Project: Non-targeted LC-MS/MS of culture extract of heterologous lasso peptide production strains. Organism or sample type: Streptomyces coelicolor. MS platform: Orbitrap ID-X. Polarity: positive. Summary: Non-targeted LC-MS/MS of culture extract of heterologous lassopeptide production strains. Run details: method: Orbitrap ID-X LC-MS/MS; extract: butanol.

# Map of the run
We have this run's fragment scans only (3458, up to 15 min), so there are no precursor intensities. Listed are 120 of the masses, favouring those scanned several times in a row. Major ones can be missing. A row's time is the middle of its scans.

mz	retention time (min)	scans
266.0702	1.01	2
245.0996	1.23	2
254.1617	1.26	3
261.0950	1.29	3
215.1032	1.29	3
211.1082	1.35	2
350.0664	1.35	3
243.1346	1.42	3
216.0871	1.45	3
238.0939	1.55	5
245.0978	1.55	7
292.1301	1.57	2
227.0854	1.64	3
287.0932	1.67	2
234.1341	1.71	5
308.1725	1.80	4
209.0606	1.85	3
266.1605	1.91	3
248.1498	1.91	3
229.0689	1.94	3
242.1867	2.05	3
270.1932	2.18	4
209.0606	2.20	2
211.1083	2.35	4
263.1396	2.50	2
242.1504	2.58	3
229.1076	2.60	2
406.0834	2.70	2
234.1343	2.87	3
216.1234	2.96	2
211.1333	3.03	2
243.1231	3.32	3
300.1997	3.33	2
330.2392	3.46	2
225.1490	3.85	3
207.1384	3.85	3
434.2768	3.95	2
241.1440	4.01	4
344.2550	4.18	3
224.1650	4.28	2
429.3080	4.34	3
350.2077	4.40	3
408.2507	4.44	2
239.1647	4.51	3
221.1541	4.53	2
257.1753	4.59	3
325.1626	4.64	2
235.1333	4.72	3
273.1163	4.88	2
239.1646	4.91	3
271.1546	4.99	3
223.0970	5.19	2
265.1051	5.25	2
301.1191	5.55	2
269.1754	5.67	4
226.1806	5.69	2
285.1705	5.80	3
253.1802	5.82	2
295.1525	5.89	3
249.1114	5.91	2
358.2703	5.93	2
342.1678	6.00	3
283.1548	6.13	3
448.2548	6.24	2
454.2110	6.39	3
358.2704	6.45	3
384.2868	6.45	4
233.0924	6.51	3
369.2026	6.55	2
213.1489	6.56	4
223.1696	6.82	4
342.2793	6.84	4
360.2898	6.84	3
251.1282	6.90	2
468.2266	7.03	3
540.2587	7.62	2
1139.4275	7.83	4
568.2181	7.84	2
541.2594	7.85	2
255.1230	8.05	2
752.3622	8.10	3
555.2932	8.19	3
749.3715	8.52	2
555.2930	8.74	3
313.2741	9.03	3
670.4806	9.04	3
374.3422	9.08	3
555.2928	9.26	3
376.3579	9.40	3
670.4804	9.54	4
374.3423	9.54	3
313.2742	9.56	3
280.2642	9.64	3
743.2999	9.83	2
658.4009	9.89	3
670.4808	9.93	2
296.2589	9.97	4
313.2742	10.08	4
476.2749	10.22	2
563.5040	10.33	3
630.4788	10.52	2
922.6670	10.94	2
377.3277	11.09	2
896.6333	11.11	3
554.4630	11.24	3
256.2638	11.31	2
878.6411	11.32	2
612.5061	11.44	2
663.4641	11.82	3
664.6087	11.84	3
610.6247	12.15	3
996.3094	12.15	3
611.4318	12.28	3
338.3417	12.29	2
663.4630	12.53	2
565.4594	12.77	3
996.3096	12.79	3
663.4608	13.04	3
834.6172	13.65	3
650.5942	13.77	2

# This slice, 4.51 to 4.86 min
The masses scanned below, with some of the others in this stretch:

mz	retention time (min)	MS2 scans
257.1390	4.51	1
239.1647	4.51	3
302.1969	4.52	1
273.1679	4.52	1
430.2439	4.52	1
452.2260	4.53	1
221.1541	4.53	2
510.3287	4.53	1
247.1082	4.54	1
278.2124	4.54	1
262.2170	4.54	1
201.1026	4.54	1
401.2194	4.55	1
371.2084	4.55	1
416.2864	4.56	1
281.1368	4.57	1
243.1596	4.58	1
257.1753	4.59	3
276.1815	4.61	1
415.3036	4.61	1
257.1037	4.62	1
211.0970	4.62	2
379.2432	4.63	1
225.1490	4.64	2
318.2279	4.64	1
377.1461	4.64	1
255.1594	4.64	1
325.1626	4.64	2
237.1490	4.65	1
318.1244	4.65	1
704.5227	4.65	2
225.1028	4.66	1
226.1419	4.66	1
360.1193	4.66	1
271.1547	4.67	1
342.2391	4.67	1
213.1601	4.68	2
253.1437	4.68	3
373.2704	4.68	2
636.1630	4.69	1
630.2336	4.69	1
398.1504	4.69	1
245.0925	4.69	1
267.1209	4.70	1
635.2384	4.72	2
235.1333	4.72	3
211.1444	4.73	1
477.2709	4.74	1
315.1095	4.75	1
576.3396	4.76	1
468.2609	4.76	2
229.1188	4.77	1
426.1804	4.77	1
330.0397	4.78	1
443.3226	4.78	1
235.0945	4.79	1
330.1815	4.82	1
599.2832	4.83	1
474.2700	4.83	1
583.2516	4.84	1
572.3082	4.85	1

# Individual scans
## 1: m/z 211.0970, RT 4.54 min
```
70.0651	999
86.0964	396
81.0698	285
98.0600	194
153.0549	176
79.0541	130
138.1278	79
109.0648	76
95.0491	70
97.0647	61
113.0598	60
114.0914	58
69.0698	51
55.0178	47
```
Mass differences fit C5H8O4 to 79.0541. By mass alone: 153.0549 C8H9O3+, 113.0598 C6H9O2+, 109.0648 C7H9O+, 97.0647 C6H9O+, 95.0491 C6H7O+, 81.0698 C6H9+, 79.0541 C6H7+, 70.0651 C4H8N+, 69.0698 C5H9+. Often a marker: 70.0651 (proline immonium); isomers are possible.

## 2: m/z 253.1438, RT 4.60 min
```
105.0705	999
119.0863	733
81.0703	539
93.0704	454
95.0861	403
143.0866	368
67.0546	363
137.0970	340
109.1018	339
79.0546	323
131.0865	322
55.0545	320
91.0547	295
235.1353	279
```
Ion formula C14H21O4+; adduct and structure open. Confidence 1.00.
Peaks: m/z 55.0545 C4H7+; m/z 67.0546 C5H7+; m/z 79.0546 C6H7+; m/z 81.0703 C6H9+; m/z 91.0547 C7H7+; m/z 93.0704 C7H9+; m/z 95.0861 C7H11+; m/z 105.0705 C8H9+; m/z 109.1018 C8H13+; m/z 119.0863 C9H11+; m/z 137.0970 C9H13O+

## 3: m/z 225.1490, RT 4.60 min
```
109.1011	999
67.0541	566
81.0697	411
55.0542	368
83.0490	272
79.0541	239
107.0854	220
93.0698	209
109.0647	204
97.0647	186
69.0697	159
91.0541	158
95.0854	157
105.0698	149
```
Ion formula C13H21O3+; adduct and structure open. Confidence 1.00.
Peaks: m/z 55.0542 C4H7+; m/z 67.0541 C5H7+; m/z 69.0697 C5H9+; m/z 79.0541 C6H7+; m/z 81.0697 C6H9+; m/z 83.0490 C5H7O+; m/z 91.0541 C7H7+; m/z 93.0698 C7H9+; m/z 95.0854 C7H11+; m/z 97.0647 C6H9O+; m/z 105.0698 C8H9+; m/z 107.0854 C8H11+; m/z 109.0647 C7H9O+; m/z 109.1011 C8H13+

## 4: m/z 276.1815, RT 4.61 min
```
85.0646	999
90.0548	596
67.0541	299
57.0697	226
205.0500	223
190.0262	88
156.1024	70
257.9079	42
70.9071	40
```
Ion C13H26NO5+, likely [M+H]+ of C13H25NO5; structure open. Confidence 0.85. Class: Carboxylic acids and derivatives.
Peaks: m/z 57.0697 C4H9+; m/z 67.0541 C5H7+; m/z 85.0646 C5H9O+; m/z 90.0548 C3H8NO2+; m/z 156.1024 C8H14NO2+

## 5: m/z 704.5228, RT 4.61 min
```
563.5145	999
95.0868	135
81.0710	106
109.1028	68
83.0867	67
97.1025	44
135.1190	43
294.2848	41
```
Ion formula C38H75NO8P+; adduct and structure open. Confidence 0.91. Class: Glycerophospholipids.
Peaks: m/z 563.5145 C33H72O4P+

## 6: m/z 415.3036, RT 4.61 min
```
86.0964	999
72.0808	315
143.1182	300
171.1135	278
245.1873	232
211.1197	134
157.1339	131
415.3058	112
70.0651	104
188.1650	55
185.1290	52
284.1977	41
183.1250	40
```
By mass alone: 157.1339 C8H17N2O+, 143.1182 C7H15N2O+, 86.0964 C5H12N+, 72.0808 C4H10N+, 70.0651 C4H8N+. Often a marker: 86.0964 (leucine or isoleucine immonium); isomers are possible.

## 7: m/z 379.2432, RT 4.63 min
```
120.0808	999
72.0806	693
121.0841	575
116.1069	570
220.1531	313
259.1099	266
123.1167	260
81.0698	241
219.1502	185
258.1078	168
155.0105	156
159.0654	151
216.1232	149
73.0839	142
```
Ion C20H32N3O4+, likely [M+H]+ of C20H31N3O4; structure open. What was isolated is the M+1 isotope of that ion. Confidence 0.74.

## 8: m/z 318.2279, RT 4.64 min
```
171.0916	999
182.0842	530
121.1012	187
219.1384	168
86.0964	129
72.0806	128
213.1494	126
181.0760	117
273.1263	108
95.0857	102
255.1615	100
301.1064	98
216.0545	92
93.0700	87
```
By mass alone: 171.0916 C11H11N2+, 95.0857 C7H11+, 93.0700 C7H9+, 86.0964 C5H12N+, 72.0806 C4H10N+.

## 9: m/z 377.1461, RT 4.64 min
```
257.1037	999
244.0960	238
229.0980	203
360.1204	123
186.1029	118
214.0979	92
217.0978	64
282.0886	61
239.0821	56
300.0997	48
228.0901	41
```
Likely Riboflavin, Cc1cc2nc3c(=O)[nH]c(=O)nc-3n(CC(O)C(O)C(O)CO)c2cc1C (C17H20N4O6, [M+H]+). Confidence 0.81. Class: Pteridines and derivatives.
Possible structures for C17H20N4O6 [M+H]+ (probability): Riboflavin, Cc1cc2nc3c(=O)[nH]c(=O)nc-3n(CC(O)C(O)C(O)CO)c2cc1C, p=81%; something else, p=19%
Peaks: m/z 186.1029 C11H12N3+; m/z 214.0979 C12H12N3O+; m/z 217.0978 C12H13N2O2+; m/z 229.0980 C13H13N2O2+; m/z 239.0821 C14H11N2O2+; m/z 244.0960 C14H14NO3+; m/z 257.1037 C13H13N4O2+; m/z 360.1204 C17H18N3O6+ (NH3 lost)

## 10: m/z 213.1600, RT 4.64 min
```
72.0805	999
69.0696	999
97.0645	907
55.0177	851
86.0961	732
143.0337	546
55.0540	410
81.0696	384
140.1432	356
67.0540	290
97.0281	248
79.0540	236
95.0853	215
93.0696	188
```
Ion C11H21N2O2+, likely [M+H]+ of C11H20N2O2; structure open. Confidence 0.99. Class: Carboxylic acids and derivatives.
Peaks: m/z 55.0177 C3H3O+; m/z 55.0540 C4H7+; m/z 67.0540 C5H7+; m/z 69.0696 C5H9+; m/z 72.0805 C4H10N+; m/z 79.0540 C6H7+; m/z 81.0696 C6H9+; m/z 86.0961 C5H12N+; m/z 93.0696 C7H9+; m/z 95.0853 C7H11+; m/z 97.0281 C5H5O2+; m/z 97.0645 C6H9O+; m/z 140.1432 C9H18N+ (C2H3NO2 lost)

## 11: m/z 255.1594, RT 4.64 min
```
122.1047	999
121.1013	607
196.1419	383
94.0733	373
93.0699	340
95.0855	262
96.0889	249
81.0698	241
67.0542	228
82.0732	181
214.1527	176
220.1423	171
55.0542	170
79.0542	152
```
Ion formula C14H23O4+; adduct and structure open. This ion alone may not settle the call. Much of the strong signal is not assigned to this ion.

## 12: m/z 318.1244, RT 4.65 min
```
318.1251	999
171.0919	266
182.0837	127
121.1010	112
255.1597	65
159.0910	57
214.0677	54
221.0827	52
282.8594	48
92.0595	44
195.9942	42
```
Best ion formula, uncertain: C19H16N3O2+. Confidence 0.52.
Peaks: m/z 159.0910 C10H11N2+; m/z 171.0919 C11H11N2+; m/z 182.0837 C12H10N2+•; m/z 221.0827 C15H11NO+•; m/z 318.1251 precursor

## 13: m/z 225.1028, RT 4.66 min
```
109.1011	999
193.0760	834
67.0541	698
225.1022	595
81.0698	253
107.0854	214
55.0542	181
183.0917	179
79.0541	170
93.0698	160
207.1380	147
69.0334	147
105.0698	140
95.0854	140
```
Mass differences fit CH4O to 193.0760, C2H2O to 183.0917. Formula candidates: C14H13N2O+ 0.78. If right, neutral C14H12N2O, [M+H]+. Under C14H13N2O+: assigned ions: 193.0760 C13H9N2+, 183.0917 C12H11N2+, 105.0698 C8H9+, 93.0698 C7H9+, 81.0698 C6H9+, 79.0541 C6H7+, 69.0334 C4H5O+, 67.0541 C5H7+, 55.0542 C4H7+.

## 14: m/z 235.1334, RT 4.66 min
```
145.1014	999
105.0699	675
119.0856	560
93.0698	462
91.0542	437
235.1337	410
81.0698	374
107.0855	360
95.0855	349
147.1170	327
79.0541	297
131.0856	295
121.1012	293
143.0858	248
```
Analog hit: 12,15-dihydroxy-7-methyl-8-oxabicyclo[11.3.0]hexadeca-2,10-dien-9-one | CC1CCCC=CC2CC(O)CC2C(O)C=CC(=O)O1 | [M+H-H2O]+ | delta -28.0313 | -C2H4. Ion formula C14H19O3+. Treat the relationship as a lead only.
Peaks: m/z 79.0541 C6H7+; m/z 81.0698 C6H9+; m/z 91.0542 C7H7+; m/z 93.0698 C7H9+; m/z 95.0855 C7H11+; m/z 105.0699 C8H9+; m/z 107.0855 C8H11+; m/z 119.0856 C9H11+; m/z 121.1012 C9H13+; m/z 131.0856 C10H11+; m/z 143.0858 C11H11+ (C3H8O3 lost); m/z 145.1014 C11H13+ (C3H6O3 lost); m/z 147.1170 C11H15+ (C3H4O3 lost); m/z 235.1337 precursor

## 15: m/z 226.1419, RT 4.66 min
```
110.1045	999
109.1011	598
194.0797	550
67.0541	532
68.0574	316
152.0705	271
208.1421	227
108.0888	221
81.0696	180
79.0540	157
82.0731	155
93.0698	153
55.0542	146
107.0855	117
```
By mass alone: 152.0705 C8H10NO2+, 109.1011 C8H13+, 107.0855 C8H11+, 93.0698 C7H9+, 81.0696 C6H9+, 79.0540 C6H7+, 67.0541 C5H7+, 55.0542 C4H7+.

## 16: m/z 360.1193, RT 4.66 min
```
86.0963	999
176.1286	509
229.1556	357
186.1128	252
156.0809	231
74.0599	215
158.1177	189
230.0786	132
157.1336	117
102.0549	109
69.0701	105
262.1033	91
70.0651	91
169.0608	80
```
Elutes with scan 9, and together they fit one molecule, C17H20N4O6, as [M+H]+ there and [M+H-NH3]+ here. So this ion is probably C17H18N3O6+.
Peaks: m/z 69.0701 C5H9+; m/z 70.0651 C4H8N+; m/z 74.0599 C3H8NO+; m/z 86.0963 C5H12N+; m/z 102.0549 C4H8NO2+; m/z 156.0809 C11H10N+; m/z 169.0608 C7H9N2O3+; m/z 230.0786 C10H14O6+•

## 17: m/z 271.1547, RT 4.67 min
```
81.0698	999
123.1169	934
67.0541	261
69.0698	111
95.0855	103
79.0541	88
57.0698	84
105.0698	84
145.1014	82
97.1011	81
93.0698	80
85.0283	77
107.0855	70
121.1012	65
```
Ion formula C14H23O5+; adduct and structure open. This ion alone may not settle the call. Confidence 0.97.
Peaks: m/z 57.0698 C4H9+; m/z 67.0541 C5H7+; m/z 69.0698 C5H9+; m/z 79.0541 C6H7+; m/z 81.0698 C6H9+; m/z 85.0283 C4H5O2+; m/z 93.0698 C7H9+; m/z 95.0855 C7H11+; m/z 97.1011 C7H13+; m/z 105.0698 C8H9+; m/z 107.0855 C8H11+; m/z 121.1012 C9H13+; m/z 123.1169 C9H15+; m/z 145.1014 C11H13+

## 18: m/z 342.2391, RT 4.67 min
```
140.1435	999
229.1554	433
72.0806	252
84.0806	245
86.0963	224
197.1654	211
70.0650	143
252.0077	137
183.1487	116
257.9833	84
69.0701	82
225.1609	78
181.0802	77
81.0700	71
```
Ion C17H32N3O4+, likely [M+H]+ of C17H31N3O4; structure open. Confidence 0.82. Class: Carboxylic acids and derivatives.
Peaks: m/z 69.0701 C5H9+; m/z 70.0650 C4H8N+; m/z 72.0806 C4H10N+; m/z 81.0700 C6H9+; m/z 84.0806 C5H10N+; m/z 86.0963 C5H12N+; m/z 140.1435 C9H18N+; m/z 183.1487 C10H19N2O+; m/z 197.1654 C11H21N2O+; m/z 229.1554 C11H21N2O3+

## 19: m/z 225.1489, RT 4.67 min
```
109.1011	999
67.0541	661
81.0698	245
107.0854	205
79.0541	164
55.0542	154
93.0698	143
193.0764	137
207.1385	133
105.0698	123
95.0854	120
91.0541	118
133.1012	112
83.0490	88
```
Ion formula C13H21O3+; adduct and structure open. Confidence 1.00.
Peaks: m/z 55.0542 C4H7+; m/z 67.0541 C5H7+; m/z 79.0541 C6H7+; m/z 81.0698 C6H9+; m/z 83.0490 C5H7O+; m/z 91.0541 C7H7+; m/z 93.0698 C7H9+; m/z 95.0854 C7H11+; m/z 105.0698 C8H9+; m/z 107.0854 C8H11+; m/z 109.1011 C8H13+; m/z 133.1012 C10H13+ (C3H8O3 lost); m/z 207.1385 C13H19O2+ (H2O lost)

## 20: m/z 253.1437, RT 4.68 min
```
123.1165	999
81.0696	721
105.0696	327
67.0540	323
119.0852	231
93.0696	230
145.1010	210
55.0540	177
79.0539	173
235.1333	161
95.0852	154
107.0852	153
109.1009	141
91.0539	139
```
Ion C14H21O4+, likely [M+H]+ of C14H20O4; structure open. Confidence 0.85.
Peaks: m/z 55.0540 C4H7+; m/z 67.0540 C5H7+; m/z 79.0539 C6H7+; m/z 81.0696 C6H9+; m/z 91.0539 C7H7+; m/z 93.0696 C7H9+; m/z 95.0852 C7H11+; m/z 105.0696 C8H9+; m/z 107.0852 C8H11+; m/z 109.1009 C8H13+; m/z 119.0852 C9H11+; m/z 123.1165 C9H15+; m/z 145.1010 C11H13+; m/z 235.1333 C14H19O3+ (H2O lost)

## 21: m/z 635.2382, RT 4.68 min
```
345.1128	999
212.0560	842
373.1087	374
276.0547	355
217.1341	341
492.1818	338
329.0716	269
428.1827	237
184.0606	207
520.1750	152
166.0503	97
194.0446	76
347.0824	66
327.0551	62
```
Ion C29H39N4O10S+, likely [M+H]+ of C29H38N4O10S; structure open. Confidence 0.94.
Peaks: m/z 166.0503 C8H8NO3+; m/z 184.0606 C8H10NO4+; m/z 194.0446 C9H8NO4+; m/z 212.0560 C9H10NO5+; m/z 217.1341 C13H17N2O+; m/z 520.1750 C24H30N3O8S+

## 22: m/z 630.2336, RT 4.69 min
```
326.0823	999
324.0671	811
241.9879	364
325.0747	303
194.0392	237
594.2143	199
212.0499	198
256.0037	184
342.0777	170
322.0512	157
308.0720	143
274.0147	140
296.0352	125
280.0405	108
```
Not annotated.

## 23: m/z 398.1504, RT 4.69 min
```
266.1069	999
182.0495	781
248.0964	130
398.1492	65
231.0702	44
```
Likely 2-Methylthioribosyl-trans-zeatin, CSc1nc(NCC=C(C)CO)c2ncn(C3OC(CO)C(O)C3O)c2n1 (C16H23N5O5S, [M+H]+). Confidence 0.71.
Possible structures for C16H23N5O5S [M+H]+ (probability): 2-Methylthioribosyl-trans-zeatin, CSc1nc(NCC=C(C)CO)c2ncn(C3OC(CO)C(O)C3O)c2n1, p=71%; something else, p=29%
Peaks: m/z 182.0495 C6H8N5S+; m/z 231.0702 C11H11N4S+; m/z 248.0964 C11H14N5S+; m/z 266.1069 C11H16N5OS+; m/z 398.1492 precursor

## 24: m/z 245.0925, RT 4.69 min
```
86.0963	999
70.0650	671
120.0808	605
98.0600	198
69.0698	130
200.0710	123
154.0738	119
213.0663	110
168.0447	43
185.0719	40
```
Best ion formula, uncertain: C13H13N2O3+. Confidence 0.75.
Peaks: m/z 69.0698 C5H9+; m/z 70.0650 C4H8N+; m/z 98.0600 C5H8NO+; m/z 120.0808 C8H10N+; m/z 154.0738 C7H10N2O2+•; m/z 168.0447 C11H6NO+ (C2H7NO2 lost); m/z 200.0710 C12H10NO2+ (CH3NO lost); m/z 213.0663 C12H9N2O2+ (CH4O lost)

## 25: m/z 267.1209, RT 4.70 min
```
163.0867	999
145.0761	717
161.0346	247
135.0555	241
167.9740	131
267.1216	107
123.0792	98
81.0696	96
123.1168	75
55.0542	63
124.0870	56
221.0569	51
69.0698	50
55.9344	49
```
By mass alone: 145.0761 C9H9N2+, 124.0870 C6H10N3+, 123.1168 C9H15+, 81.0696 C6H9+, 55.0542 C4H7+. Formula candidates: C10H15N6O3+ 0.08.

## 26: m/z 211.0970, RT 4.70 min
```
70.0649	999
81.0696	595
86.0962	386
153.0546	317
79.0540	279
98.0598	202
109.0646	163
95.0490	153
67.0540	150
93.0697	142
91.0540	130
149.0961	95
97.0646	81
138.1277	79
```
Mass differences fit C5H8O4 to 79.0540. By mass alone: 153.0546 C8H9O3+, 149.0961 C10H13O+, 109.0646 C7H9O+, 97.0646 C6H9O+, 95.0490 C6H7O+, 93.0697 C7H9+, 91.0540 C7H7+, 81.0696 C6H9+, 79.0540 C6H7+, 70.0649 C4H8N+, 67.0540 C5H7+. Often a marker: 70.0649 (proline immonium); isomers are possible.

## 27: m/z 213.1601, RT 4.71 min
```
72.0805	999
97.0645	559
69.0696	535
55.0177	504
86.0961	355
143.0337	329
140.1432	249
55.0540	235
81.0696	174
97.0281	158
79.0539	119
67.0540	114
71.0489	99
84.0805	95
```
Ion C11H21N2O2+, likely [M+H]+ of C11H20N2O2; structure open. Confidence 0.99. Class: Carboxylic acids and derivatives.
Peaks: m/z 55.0177 C3H3O+; m/z 55.0540 C4H7+; m/z 67.0540 C5H7+; m/z 69.0696 C5H9+; m/z 71.0489 C4H7O+; m/z 72.0805 C4H10N+; m/z 79.0539 C6H7+; m/z 81.0696 C6H9+; m/z 84.0805 C5H10N+; m/z 86.0961 C5H12N+; m/z 97.0281 C5H5O2+; m/z 97.0645 C6H9O+; m/z 140.1432 C9H18N+ (C2H3NO2 lost)

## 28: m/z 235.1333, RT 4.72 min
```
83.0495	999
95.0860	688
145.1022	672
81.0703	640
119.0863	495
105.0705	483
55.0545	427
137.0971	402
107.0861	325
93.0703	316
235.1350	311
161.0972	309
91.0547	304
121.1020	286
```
Ion formula C14H19O3+; adduct and structure open. Confidence 1.00.
Peaks: m/z 55.0545 C4H7+; m/z 81.0703 C6H9+; m/z 83.0495 C5H7O+; m/z 91.0547 C7H7+; m/z 93.0703 C7H9+; m/z 95.0860 C7H11+; m/z 105.0705 C8H9+; m/z 107.0861 C8H11+; m/z 119.0863 C9H11+; m/z 121.1020 C9H13+; m/z 235.1350 precursor

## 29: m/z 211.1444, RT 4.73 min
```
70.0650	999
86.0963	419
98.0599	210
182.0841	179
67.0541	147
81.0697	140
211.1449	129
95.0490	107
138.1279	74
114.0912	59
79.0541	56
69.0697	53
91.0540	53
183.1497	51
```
Level 3: C11H18N2O2 | [M+H]+ | Cyclo(proline-leucine) or isomer | CC(C)CC1NC(=O)C2CCCN2C1=O. Class: Organic acids and derivatives / Carboxylic acids and derivatives.
Peaks: m/z 70.0650 C4H8N+; m/z 86.0963 C5H12N+; m/z 98.0599 C5H8NO+; m/z 114.0912 C6H12NO+ (C5H7NO lost); m/z 138.1279 C9H16N+ (C2H3NO2 lost); m/z 183.1497 C10H19N2O+ (CO lost); m/z 211.1449 precursor

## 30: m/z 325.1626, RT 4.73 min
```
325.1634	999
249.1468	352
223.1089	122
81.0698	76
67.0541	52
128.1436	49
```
Best ion formula, uncertain: C15H26NaO6+. Confidence 0.62.
Peaks: m/z 67.0541 C5H7+; m/z 81.0698 C6H9+; m/z 249.1468 C13H22NaO3+ (C2H4O3 lost); m/z 325.1634 precursor

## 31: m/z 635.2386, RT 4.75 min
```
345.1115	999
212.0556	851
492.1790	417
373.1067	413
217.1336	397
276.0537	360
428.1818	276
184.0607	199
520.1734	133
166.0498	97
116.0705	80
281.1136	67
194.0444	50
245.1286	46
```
Ion C29H39N4O10S+, likely [M+H]+ of C29H38N4O10S; structure open. Confidence 0.96.
Peaks: m/z 116.0705 C5H10NO2+; m/z 166.0498 C8H8NO3+; m/z 184.0607 C8H10NO4+; m/z 194.0444 C9H8NO4+; m/z 212.0556 C9H10NO5+; m/z 217.1336 C13H17N2O+; m/z 245.1286 C14H17N2O2+; m/z 276.0537 C10H14NO6S+; m/z 281.1136 C13H17N2O5+; m/z 373.1067 C15H21N2O7S+; m/z 428.1818 C22H26N3O6+; m/z 492.1790 C23H30N3O7S+

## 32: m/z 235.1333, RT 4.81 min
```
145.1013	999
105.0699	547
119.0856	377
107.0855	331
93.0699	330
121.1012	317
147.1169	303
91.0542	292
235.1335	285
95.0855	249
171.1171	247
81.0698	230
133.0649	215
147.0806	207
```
Level 3: related to the [M+H]+ ion of 3-methylidene-4-[(E)-3-methyl-4-(4-methyl-5-oxooxolan-2-yl)but-2-enyl]oxolan-2-one, C=C1C(=O)OCC1CC=C(C)CC1CC(C)C(=O)O1, with -CH2O (-30.0106 Da). That gives C14H18O3 ([M+H]+). The scaffold is a hypothesis.
Peaks: m/z 81.0698 C6H9+; m/z 91.0542 C7H7+; m/z 93.0699 C7H9+; m/z 95.0855 C7H11+; m/z 105.0699 C8H9+; m/z 107.0855 C8H11+; m/z 119.0856 C9H11+; m/z 121.1012 C9H13+; m/z 133.0649 C9H9O+; m/z 145.1013 C11H13+ (C3H6O3 lost); m/z 147.0806 C10H11O+ (C4H8O2 lost); m/z 147.1169 C11H15+ (C3H4O3 lost); m/z 171.1171 C13H15+ (CH2O2 + H2O lost); m/z 235.1335 precursor

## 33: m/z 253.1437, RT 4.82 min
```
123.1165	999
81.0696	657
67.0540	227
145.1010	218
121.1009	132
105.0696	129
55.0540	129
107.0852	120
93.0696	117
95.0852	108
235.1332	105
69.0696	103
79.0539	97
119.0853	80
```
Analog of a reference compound (C=C(C(=O)O)C1CCC2(C)CCCC(=C)C2C1O); mass difference +1.9793, +O -CH2. Ion C14H21O4+, neutral C14H20O4. Treat the relationship as a lead only.
Peaks: m/z 55.0540 C4H7+; m/z 67.0540 C5H7+; m/z 69.0696 C5H9+; m/z 79.0539 C6H7+; m/z 81.0696 C6H9+; m/z 93.0696 C7H9+; m/z 95.0852 C7H11+; m/z 105.0696 C8H9+; m/z 107.0852 C8H11+; m/z 119.0853 C9H11+; m/z 121.1009 C9H13+; m/z 123.1165 C9H15+; m/z 145.1010 C11H13+

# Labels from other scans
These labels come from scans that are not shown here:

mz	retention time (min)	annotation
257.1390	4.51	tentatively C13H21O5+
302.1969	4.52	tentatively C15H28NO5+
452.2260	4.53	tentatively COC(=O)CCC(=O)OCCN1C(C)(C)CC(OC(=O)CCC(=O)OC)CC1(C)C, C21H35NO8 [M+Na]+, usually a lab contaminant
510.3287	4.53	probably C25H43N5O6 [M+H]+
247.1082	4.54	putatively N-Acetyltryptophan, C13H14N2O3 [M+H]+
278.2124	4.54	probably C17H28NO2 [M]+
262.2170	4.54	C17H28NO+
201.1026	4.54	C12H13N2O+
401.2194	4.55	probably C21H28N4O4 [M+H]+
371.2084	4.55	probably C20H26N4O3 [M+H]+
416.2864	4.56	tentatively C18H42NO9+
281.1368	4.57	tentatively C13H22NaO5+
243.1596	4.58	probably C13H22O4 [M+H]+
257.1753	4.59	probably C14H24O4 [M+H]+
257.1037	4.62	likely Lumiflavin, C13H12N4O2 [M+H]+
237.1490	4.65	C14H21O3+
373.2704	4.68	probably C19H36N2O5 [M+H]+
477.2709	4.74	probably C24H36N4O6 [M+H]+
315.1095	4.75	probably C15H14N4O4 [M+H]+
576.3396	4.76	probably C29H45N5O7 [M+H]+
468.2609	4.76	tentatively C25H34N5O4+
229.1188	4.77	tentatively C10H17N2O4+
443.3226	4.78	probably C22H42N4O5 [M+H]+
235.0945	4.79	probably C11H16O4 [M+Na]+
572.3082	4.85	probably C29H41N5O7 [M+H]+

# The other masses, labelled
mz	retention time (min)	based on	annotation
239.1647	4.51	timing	probably [M+H-H2O]+ of the molecule that gives 257.1753 (C14H24O4)
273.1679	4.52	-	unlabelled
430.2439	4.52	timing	probably [M+H]+ of the molecule that gives 452.2260 (C21H35NO8), usually a lab contaminant
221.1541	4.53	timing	probably [M+H-2H2O]+ of the molecule that gives 257.1753 (C14H24O4)
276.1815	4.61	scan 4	probably C13H25NO5 [M+H]+
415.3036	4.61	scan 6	unlabelled
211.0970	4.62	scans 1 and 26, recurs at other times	unlabelled (perhaps background, or a peak's tail)
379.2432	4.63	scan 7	perhaps an isotope peak of C20H32N3O4+
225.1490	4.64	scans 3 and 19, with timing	probably [M+H-H2O]+ of the molecule that gives 243.1596 (C13H22O4)
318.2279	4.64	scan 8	unlabelled
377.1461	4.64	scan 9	likely Riboflavin, C17H20N4O6 [M+H]+
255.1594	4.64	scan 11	probably C14H23O4+ (the spectrum may be mixed)
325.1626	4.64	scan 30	tentatively C15H26NaO6+
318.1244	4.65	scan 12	tentatively C19H16N3O2+
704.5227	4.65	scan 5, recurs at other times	C38H75NO8P+ (perhaps background, or a peak's tail)
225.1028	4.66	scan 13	unlabelled
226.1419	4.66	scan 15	unlabelled
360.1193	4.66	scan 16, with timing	probably [M+H-NH3]+ of the molecule that gives 377.1461 (likely Riboflavin)
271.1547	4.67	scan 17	probably C14H23O5+
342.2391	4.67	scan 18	probably C17H31N3O4 [M+H]+
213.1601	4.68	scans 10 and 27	probably C11H20N2O2 [M+H]+
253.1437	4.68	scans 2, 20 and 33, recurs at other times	probably C14H20O4 [M+H]+ (perhaps background, or a peak's tail)
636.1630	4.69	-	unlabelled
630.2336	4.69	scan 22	unlabelled
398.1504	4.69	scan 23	likely 2-Methylthioribosyl-trans-zeatin, C16H23N5O5S [M+H]+
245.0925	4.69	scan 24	tentatively C13H13N2O3+
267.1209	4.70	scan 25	unlabelled
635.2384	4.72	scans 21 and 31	probably C29H38N4O10S [M+H]+
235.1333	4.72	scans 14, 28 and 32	probably C14H18O3 [M+H]+
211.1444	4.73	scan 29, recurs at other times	tentatively Cyclo(proline-leucine) or an isomer, C11H18N2O2 [M+H]+ (perhaps background, or a peak's tail)
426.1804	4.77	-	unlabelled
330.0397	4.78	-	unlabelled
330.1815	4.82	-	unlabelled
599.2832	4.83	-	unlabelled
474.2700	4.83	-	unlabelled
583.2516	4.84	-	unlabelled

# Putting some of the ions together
- At 4.53 min, 2 masses probably come from one molecule, tentatively COC(=O)CCC(=O)OCCN1C(C)(C)CC(OC(=O)CCC(=O)OC)CC1(C)C (C21H35NO8), usually a lab contaminant: 452.2260 [M+Na]+ and 430.2439 [M+H]+.
- At 4.58 min, 2 masses probably come from one molecule, C13H22O4: 243.1596 [M+H]+ and 225.1490 [M+H-H2O]+.
- At 4.59 min, 3 masses probably come from one molecule, C14H24O4: 257.1753 [M+H]+, 239.1647 [M+H-H2O]+ and 221.1541 [M+H-2H2O]+.
- At 4.64 min, 2 masses probably come from one molecule, likely Riboflavin (C17H20N4O6): 377.1461 [M+H]+ and 360.1193 [M+H-NH3]+.